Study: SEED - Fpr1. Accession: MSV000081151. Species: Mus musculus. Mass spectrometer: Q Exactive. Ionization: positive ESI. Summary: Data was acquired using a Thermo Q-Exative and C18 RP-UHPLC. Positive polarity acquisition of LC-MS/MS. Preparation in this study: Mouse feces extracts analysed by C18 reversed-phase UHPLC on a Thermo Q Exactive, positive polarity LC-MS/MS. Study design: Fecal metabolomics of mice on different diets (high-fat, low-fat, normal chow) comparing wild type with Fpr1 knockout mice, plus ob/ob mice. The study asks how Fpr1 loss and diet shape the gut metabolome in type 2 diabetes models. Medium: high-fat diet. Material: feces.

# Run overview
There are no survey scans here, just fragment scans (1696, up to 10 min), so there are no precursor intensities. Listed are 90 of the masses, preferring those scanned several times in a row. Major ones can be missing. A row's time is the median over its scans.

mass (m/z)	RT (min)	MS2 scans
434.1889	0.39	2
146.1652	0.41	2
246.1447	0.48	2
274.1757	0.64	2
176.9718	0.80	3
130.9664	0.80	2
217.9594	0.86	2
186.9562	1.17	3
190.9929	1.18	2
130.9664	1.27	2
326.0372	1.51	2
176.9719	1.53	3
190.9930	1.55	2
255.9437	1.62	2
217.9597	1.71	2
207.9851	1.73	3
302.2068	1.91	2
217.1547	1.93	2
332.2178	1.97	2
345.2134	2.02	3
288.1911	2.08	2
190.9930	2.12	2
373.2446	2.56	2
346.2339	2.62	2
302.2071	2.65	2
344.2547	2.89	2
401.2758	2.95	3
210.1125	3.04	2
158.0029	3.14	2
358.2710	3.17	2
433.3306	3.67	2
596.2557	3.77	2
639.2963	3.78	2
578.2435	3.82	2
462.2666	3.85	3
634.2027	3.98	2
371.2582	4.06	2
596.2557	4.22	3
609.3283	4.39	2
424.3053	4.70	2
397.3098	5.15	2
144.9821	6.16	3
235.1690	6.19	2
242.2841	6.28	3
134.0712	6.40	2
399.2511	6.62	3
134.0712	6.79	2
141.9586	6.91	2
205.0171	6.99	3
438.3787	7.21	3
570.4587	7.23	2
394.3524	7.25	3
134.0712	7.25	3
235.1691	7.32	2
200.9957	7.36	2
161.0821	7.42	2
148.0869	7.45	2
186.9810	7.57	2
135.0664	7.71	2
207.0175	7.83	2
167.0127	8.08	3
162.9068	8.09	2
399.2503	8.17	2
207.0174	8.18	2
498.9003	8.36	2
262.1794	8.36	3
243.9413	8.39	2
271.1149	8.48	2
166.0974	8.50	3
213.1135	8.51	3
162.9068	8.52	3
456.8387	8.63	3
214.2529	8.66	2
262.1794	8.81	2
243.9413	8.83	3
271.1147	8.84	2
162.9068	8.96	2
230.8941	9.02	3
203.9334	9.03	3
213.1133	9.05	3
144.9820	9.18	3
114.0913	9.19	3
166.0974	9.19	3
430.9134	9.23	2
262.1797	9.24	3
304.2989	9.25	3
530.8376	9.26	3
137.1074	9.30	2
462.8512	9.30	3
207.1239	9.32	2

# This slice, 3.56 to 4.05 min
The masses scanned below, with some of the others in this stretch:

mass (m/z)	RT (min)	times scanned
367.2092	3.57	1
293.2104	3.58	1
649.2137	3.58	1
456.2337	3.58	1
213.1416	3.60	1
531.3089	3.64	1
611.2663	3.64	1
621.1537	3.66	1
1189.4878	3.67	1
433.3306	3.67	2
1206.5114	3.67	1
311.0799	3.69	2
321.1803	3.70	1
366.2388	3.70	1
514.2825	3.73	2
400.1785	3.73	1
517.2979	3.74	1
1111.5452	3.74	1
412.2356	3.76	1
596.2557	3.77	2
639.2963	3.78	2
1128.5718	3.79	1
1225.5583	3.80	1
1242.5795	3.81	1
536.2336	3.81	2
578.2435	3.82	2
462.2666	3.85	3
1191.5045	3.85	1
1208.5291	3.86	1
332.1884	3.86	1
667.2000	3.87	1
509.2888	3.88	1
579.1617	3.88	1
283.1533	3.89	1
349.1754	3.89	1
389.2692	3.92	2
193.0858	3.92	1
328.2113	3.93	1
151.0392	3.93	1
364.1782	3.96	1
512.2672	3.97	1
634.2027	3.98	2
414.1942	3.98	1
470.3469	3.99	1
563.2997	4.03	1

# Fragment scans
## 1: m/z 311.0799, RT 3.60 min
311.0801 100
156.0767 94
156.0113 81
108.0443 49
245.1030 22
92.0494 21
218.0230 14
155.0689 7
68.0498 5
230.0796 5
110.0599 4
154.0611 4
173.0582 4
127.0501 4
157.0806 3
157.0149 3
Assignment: [M+H]+, C12H14N4O4S, COc1cc(NS(=O)(=O)c2ccc(N)cc2)nc(OC)n1, Sulfadimethoxine [level 2] Ambiguous: Sulfadoxine (COc1ncnc(NS(=O)(=O)c2ccc(N)cc2)c1OC) fits too. Belongs to Benzene and substituted derivatives.
Fragment ions: 92.0494 C6H6N+ | 108.0443 C6H6NO+ | 110.0599 C6H8NO+ | 127.0501 C5H7N2O2+ | 154.0611 C6H8N3O2+ | 156.0113 C6H6NO2S+ | 156.0767 C6H10N3O2+ | 218.0230 C6H8N3O4S+ (C6H7N lost) | 245.1030 C12H13N4O2+ (H2O2S lost) | 311.0801 precursor

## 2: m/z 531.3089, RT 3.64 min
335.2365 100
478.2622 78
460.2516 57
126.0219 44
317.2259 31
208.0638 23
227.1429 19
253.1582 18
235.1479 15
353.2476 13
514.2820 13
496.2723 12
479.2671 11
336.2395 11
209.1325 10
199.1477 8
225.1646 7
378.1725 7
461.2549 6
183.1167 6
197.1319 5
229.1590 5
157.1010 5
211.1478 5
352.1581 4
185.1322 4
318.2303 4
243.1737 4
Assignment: Likely formula C26H43NO7S ([M+NH4]+, ion C26H47N2O7S+). Estimated probability 0.98. Class: Steroids and steroid derivatives.
Structure candidates for C26H43NO7S [M+NH4]+, most likely first: 0.44 7-oxo-taurodeoxycholate, CC(CCC(=O)NCCS(=O)(=O)O)C1CCC2C3C(=O)CC4CC(O)CCC4(C)C3CC(O)C12C | 0.56 something else
Fragment ions: 126.0219 C2H8NO3S+ | 157.1010 C12H13+ | 183.1167 C14H15+ | 185.1322 C14H17+ | 197.1319 C15H17+ | 199.1477 C15H19+ | 208.0638 C7H14NO4S+ | 211.1478 C16H19+ | 225.1646 C17H21+ | 227.1429 C16H19O+ | 229.1590 C16H21O+ | 460.2516 C26H38NO4S+ | 478.2622 C26H40NO5S+ (2 H2O + NH3 lost) | 496.2723 C26H42NO6S+ (H2O + NH3 lost) | 514.2820 C26H44NO7S+ (NH3 lost)

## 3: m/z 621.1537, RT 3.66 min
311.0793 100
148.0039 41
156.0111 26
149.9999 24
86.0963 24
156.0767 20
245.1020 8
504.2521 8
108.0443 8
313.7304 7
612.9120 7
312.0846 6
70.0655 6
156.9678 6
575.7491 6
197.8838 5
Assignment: Comes out with scan 1, and the two masses fit one molecule, C12H14N4O4S, as [M+H]+ there and [2M+H]+ here. That would make the ion C24H29N8O8S2+.
Fragment ions: 70.0655 C4H8N+ | 86.0963 C5H12N+ | 108.0443 C6H6NO+ | 156.0111 C6H6NO2S+ | 156.0767 C6H10N3O2+

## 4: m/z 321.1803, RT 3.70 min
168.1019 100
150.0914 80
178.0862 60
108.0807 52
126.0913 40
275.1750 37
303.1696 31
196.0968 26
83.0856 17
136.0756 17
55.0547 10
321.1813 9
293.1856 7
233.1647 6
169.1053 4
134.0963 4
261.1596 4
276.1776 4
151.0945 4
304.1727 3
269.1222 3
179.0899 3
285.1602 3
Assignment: Ion formula C17H25N2O4+; adduct and structure open. Estimated probability 1.00.
Fragment ions: 55.0547 C4H7+ | 83.0856 C6H11+ | 108.0807 C7H10N+ | 126.0913 C7H12NO+ | 134.0963 C9H12N+ | 136.0756 C8H10NO+ | 150.0914 C9H12NO+ | 168.1019 C9H14NO2+ | 178.0862 C10H12NO2+ | 196.0968 C10H14NO3+ | 233.1647 C14H21N2O+ (C3H4O3 lost) | 275.1750 C16H23N2O2+ (CH2O2 lost) | 293.1856 C16H25N2O3+ (CO lost) | 303.1696 C17H23N2O3+ (H2O lost) | 321.1813 precursor

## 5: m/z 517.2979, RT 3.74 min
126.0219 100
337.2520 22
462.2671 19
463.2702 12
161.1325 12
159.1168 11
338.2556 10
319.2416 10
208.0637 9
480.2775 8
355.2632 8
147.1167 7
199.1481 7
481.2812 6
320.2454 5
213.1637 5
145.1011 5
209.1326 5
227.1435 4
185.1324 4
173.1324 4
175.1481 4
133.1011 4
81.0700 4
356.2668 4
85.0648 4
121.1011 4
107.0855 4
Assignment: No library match. No formula scored well. By mass alone: 161.1325 C12H17+, 159.1168 C12H15+, 147.1167 C11H15+.

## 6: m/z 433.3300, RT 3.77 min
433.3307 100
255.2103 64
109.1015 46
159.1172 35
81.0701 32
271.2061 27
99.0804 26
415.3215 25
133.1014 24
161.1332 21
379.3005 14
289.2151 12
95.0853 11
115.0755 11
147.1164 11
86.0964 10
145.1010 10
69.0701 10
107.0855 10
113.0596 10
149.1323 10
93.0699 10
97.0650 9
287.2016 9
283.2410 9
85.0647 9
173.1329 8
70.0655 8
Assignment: Formula only (level 4): ion C27H45O4+; adduct uncertain.
Fragment ions: 69.0701 C5H9+ | 81.0701 C6H9+ | 85.0647 C5H9O+ | 93.0699 C7H9+ | 95.0853 C7H11+ | 97.0650 C6H9O+ | 99.0804 C6H11O+ | 107.0855 C8H11+ | 109.1015 C8H13+ | 113.0596 C6H9O2+ | 115.0755 C6H11O2+ | 133.1014 C10H13+ | 145.1010 C11H13+ | 147.1164 C11H15+ | 149.1323 C11H17+ | 159.1172 C12H15+ | 161.1332 C12H17+ | 173.1329 C13H17+ | 255.2103 C19H27+ | 271.2061 C19H27O+ | 287.2016 C19H27O2+ | 379.3005 C27H39O+ (3 H2O lost) | 415.3215 C27H43O3+ (H2O lost) | 433.3307 precursor

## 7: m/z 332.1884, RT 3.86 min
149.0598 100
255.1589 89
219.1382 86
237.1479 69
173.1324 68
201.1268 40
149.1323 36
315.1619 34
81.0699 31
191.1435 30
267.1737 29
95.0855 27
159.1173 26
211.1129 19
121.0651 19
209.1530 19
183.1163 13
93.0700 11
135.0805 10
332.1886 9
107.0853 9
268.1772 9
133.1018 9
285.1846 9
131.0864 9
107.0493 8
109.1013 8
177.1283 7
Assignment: Ion formula C16H30NO4S+; adduct and structure open. Estimated probability 0.90.
Fragment ions: 81.0699 C6H9+ | 93.0700 C7H9+ | 95.0855 C7H11+ | 107.0493 C7H7O+ | 107.0853 C8H11+ | 109.1013 C8H13+ | 121.0651 C8H9O+ | 131.0864 C10H11+ | 133.1018 C10H13+ | 135.0805 C9H11O+ | 149.0598 C9H9O2+ | 149.1323 C11H17+ | 159.1173 C12H15+ | 173.1324 C13H17+ | 177.1283 C12H17O+ | 183.1163 C14H15+ | 191.1435 C13H19O+ | 201.1268 C14H17O+ | 209.1530 C13H21O2+ | 219.1382 C14H19O2+ | 237.1479 C14H21O3+ | 255.1589 C14H23O4+ (C2H7NS lost) | 315.1619 C16H27O4S+ (NH3 lost) | 332.1886 precursor

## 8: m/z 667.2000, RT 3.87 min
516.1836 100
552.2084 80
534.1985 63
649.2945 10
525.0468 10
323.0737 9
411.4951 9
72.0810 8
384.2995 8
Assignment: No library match. Ranked ion formulas (unconfirmed): C29H35N2O16+, score 0.09. By mass alone: 72.0810 C4H10N+.

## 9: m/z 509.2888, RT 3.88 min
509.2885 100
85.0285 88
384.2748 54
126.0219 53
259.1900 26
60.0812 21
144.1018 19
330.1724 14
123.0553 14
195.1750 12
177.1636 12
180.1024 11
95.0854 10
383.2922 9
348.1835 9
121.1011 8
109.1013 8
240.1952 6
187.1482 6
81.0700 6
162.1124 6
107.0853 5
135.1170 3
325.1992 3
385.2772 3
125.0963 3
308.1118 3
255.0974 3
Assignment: Likely formula C23H44N2O8S ([M+H]+, ion C23H45N2O8S+). Estimated probability 0.96. Class: Fatty Acyls.
Structure candidates for C23H44N2O8S [M+H]+, most likely first: 0.22 C[N+](C)(C)CC(CC(=O)[O-])OC(=O)CCCCCCCCCCCCC(=O)NCCS(=O)(=O)O (in silico) | 0.78 something else
Fragment ions: 60.0812 C3H10N+ | 81.0700 C6H9+ | 85.0285 C4H5O2+ | 95.0854 C7H11+ | 107.0853 C8H11+ | 109.1013 C8H13+ | 121.1011 C9H13+ | 123.0553 C6H7N2O+ | 126.0219 C2H8NO3S+ | 144.1018 C7H14NO2+ | 162.1124 C7H16NO3+ | 177.1636 C13H21+ | 180.1024 C10H14NO2+ | 187.1482 C14H19+ | 195.1750 C13H23O+ | 240.1952 C14H26NO2+ | 259.1900 C14H27O4+ | 330.1724 C16H28NO4S+ | 348.1835 C16H30NO5S+ | 384.2748 C21H38NO5+ | 509.2885 precursor

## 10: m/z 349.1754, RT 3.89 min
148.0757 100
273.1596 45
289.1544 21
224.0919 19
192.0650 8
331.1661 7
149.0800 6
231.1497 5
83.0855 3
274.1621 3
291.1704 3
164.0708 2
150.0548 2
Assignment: C18H25N2O5+ fits the precursor's mass; [M+H]+ of C18H24N2O5. Structure not assigned.
Fragment ions: 148.0757 C9H10NO+ | 192.0650 C10H10NO3+ | 224.0919 C11H14NO4+ | 231.1497 C14H19N2O+ | 273.1596 C16H21N2O2+ (C2H4O3 lost) | 289.1544 C16H21N2O3+ (C2H4O2 lost) | 331.1661 C18H23N2O4+ (H2O lost)

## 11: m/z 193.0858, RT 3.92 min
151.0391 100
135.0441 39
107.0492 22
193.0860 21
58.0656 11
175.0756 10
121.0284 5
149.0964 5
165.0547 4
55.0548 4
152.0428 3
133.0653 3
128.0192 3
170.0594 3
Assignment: Ion formula C11H13O3+; adduct and structure open. Estimated probability 1.00.
Fragment ions: 107.0492 C7H7O+ (C4H6O2 lost) | 121.0284 C7H5O2+ (C4H8O lost) | 135.0441 C8H7O2+ (C3H6O lost) | 149.0964 C10H13O+ (CO2 lost) | 151.0391 C8H7O3+ (C3H6 lost) | 165.0547 C9H9O3+ (C2H4 lost) | 175.0756 C11H11O2+ (H2O lost) | 193.0860 precursor

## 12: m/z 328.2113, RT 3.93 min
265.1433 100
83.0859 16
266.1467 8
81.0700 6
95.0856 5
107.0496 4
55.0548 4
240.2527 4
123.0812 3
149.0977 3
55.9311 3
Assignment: Ion formula probably C17H30NO5+. This spectrum alone may not be enough to confirm it. Estimated probability 0.59.
Fragment ions: 81.0700 C6H9+ | 83.0859 C6H11+ | 95.0856 C7H11+ | 265.1433 C15H21O4+

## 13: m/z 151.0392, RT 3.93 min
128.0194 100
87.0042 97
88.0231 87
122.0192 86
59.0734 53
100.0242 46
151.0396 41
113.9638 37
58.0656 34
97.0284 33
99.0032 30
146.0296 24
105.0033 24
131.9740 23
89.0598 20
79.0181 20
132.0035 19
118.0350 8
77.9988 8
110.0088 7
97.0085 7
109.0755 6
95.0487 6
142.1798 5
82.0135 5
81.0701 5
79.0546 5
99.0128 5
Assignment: Ion formula C8H7O3+; adduct and structure open. May be an in-source fragment. Much of the strong signal is not assigned to this ion.

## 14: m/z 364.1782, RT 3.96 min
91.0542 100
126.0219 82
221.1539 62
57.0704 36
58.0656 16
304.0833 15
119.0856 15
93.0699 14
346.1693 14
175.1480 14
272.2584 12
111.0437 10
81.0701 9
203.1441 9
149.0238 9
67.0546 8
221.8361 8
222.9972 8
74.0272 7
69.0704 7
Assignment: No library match. Ranked ion formulas (unconfirmed): C16H30NO6S+, score 0.30; C18H27N3O3P+, score 0.15. By mass alone: 119.0856 C9H11+, 111.0437 C6H7O2+, 93.0699 C7H9+, 91.0542 C7H7+, 81.0701 C6H9+, 69.0704 C5H9+, 67.0546 C5H7+, 58.0656 C3H8N+, 57.0704 C4H9+.

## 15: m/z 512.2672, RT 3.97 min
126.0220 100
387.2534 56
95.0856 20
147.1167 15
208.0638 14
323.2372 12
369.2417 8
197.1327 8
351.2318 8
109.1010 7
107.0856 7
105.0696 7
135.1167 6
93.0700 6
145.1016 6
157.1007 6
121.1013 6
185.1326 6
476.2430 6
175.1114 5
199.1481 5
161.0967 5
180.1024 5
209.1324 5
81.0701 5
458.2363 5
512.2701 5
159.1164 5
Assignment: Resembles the [M+H-2H2O]+ spectrum of taurohyocholic acid (CC(CCC(=O)NCCS(=O)(=O)O)C1CCC2C3C(O)C(O)C4CC(O)CCC4(C)C3CCC12C, m/z 480.2778); the precursor differs by +O2. Ion formula C26H42NO7S+. The scaffold is a hypothesis.
Fragment ions: 81.0701 C6H9+ | 93.0700 C7H9+ | 95.0856 C7H11+ | 105.0696 C8H9+ | 107.0856 C8H11+ | 109.1010 C8H13+ | 121.1013 C9H13+ | 126.0220 C2H8NO3S+ | 135.1167 C10H15+ | 145.1016 C11H13+ | 147.1167 C11H15+ | 157.1007 C12H13+ | 159.1164 C12H15+ | 175.1114 C12H15O+ | 185.1326 C14H17+ | 199.1481 C15H19+ | 208.0638 C7H14NO4S+ | 209.1324 C16H17+ | 351.2318 C24H31O2+ | 369.2417 C24H33O3+ | 387.2534 C24H35O4+ | 512.2701 precursor

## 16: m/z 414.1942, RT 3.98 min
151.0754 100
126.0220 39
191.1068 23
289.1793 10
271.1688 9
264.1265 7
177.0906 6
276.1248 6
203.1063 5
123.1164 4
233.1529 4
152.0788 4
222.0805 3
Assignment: Likely formula C20H31NO6S ([M+H]+, ion C20H32NO6S+). Estimated probability 0.95.
Structure candidates for C20H31NO6S [M+H]+, most likely first: 0.23 Cc1c(O)cc2c(c1C)OC(C)(CCCC(C)C(=O)NCCS(=O)(=O)O)CC2 (in silico) | 0.77 something else
Fragment ions: 123.1164 C9H15+ | 126.0220 C2H8NO3S+ | 151.0754 C9H11O2+ | 177.0906 C11H13O2+ | 191.1068 C12H15O2+ | 203.1063 C13H15O2+ | 264.1265 C11H22NO4S+ | 271.1688 C18H23O2+ | 289.1793 C18H25O3+

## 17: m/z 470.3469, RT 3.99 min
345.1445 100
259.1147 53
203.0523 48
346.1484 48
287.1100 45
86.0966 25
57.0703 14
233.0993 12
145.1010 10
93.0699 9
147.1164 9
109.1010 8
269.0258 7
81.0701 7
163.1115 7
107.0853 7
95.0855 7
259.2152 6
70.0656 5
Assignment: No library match. No formula scored well. By mass alone: 163.1115 C11H15O+, 147.1164 C11H15+, 145.1010 C11H13+, 109.1010 C8H13+, 107.0853 C8H11+, 95.0855 C7H11+, 93.0699 C7H9+, 86.0966 C5H12N+, 81.0701 C6H9+, 70.0656 C4H8N+, 57.0703 C4H9+.

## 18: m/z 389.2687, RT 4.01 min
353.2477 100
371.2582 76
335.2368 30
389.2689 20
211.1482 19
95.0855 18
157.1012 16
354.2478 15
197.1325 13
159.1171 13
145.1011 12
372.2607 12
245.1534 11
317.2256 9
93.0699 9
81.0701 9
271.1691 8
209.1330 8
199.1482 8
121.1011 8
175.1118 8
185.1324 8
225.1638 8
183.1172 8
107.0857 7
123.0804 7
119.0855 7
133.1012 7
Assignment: Ion formula C24H37O4+; adduct and structure open. Estimated probability 1.00. Class: Steroids and steroid derivatives.
Fragment ions: 81.0701 C6H9+ | 93.0699 C7H9+ | 95.0855 C7H11+ | 107.0857 C8H11+ | 119.0855 C9H11+ | 121.1011 C9H13+ | 123.0804 C8H11O+ | 133.1012 C10H13+ | 145.1011 C11H13+ | 157.1012 C12H13+ | 159.1171 C12H15+ | 175.1118 C12H15O+ | 183.1172 C14H15+ | 185.1324 C14H17+ | 197.1325 C15H17+ | 199.1482 C15H19+ | 209.1330 C16H17+ | 211.1482 C16H19+ | 225.1638 C17H21+ | 245.1534 C16H21O2+ | 271.1691 C18H23O2+ | 317.2256 C24H29+ | 335.2368 C24H31O+ (3 H2O lost) | 353.2477 C24H33O2+ (2 H2O lost) | 371.2582 C24H35O3+ (H2O lost) | 389.2689 precursor

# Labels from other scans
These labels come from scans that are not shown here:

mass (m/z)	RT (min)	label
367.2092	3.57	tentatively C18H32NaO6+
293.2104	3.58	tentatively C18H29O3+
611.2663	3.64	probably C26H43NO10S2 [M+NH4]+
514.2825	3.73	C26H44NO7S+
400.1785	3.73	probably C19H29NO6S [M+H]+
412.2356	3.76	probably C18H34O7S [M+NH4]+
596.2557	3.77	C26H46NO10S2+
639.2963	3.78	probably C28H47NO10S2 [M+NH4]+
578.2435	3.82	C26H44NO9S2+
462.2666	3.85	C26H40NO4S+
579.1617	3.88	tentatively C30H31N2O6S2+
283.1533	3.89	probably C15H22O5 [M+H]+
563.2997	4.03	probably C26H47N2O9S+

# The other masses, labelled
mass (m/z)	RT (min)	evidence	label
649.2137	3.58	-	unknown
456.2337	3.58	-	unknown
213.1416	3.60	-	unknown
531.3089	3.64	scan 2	probably C26H43NO7S [M+NH4]+
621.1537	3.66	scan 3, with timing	probably [2M+H]+ of the molecule that gives 311.0799 (putatively Sulfadimethoxine or an isomer), often an added standard
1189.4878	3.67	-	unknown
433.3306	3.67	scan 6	C27H45O4+
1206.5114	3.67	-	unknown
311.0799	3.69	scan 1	putatively Sulfadimethoxine or an isomer, C12H14N4O4S [M+H]+, often an added standard
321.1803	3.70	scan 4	C17H25N2O4+
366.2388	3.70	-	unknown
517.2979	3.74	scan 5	unknown
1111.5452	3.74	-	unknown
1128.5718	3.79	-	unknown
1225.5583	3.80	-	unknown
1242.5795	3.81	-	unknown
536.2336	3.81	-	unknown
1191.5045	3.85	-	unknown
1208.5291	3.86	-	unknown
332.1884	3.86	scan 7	C16H30NO4S+
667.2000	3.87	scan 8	unknown
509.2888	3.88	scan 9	probably C23H44N2O8S [M+H]+
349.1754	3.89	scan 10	probably C18H24N2O5 [M+H]+
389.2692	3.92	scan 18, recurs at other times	C24H37O4+ (perhaps background, or a peak's tail)
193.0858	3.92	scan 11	C11H13O3+
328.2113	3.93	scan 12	tentatively C17H30NO5+
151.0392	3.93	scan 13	probably C8H7O3+ (the spectrum may be mixed)
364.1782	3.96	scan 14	unknown
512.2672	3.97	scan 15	C26H42NO7S+
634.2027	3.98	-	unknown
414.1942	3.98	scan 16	probably C20H31NO6S [M+H]+
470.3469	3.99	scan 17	unknown

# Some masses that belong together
- At 3.69 min, 2 masses probably come from one molecule, putatively Sulfadimethoxine or an isomer (C12H14N4O4S), often an added standard: 311.0799 [M+H]+ and 621.1537 [2M+H]+.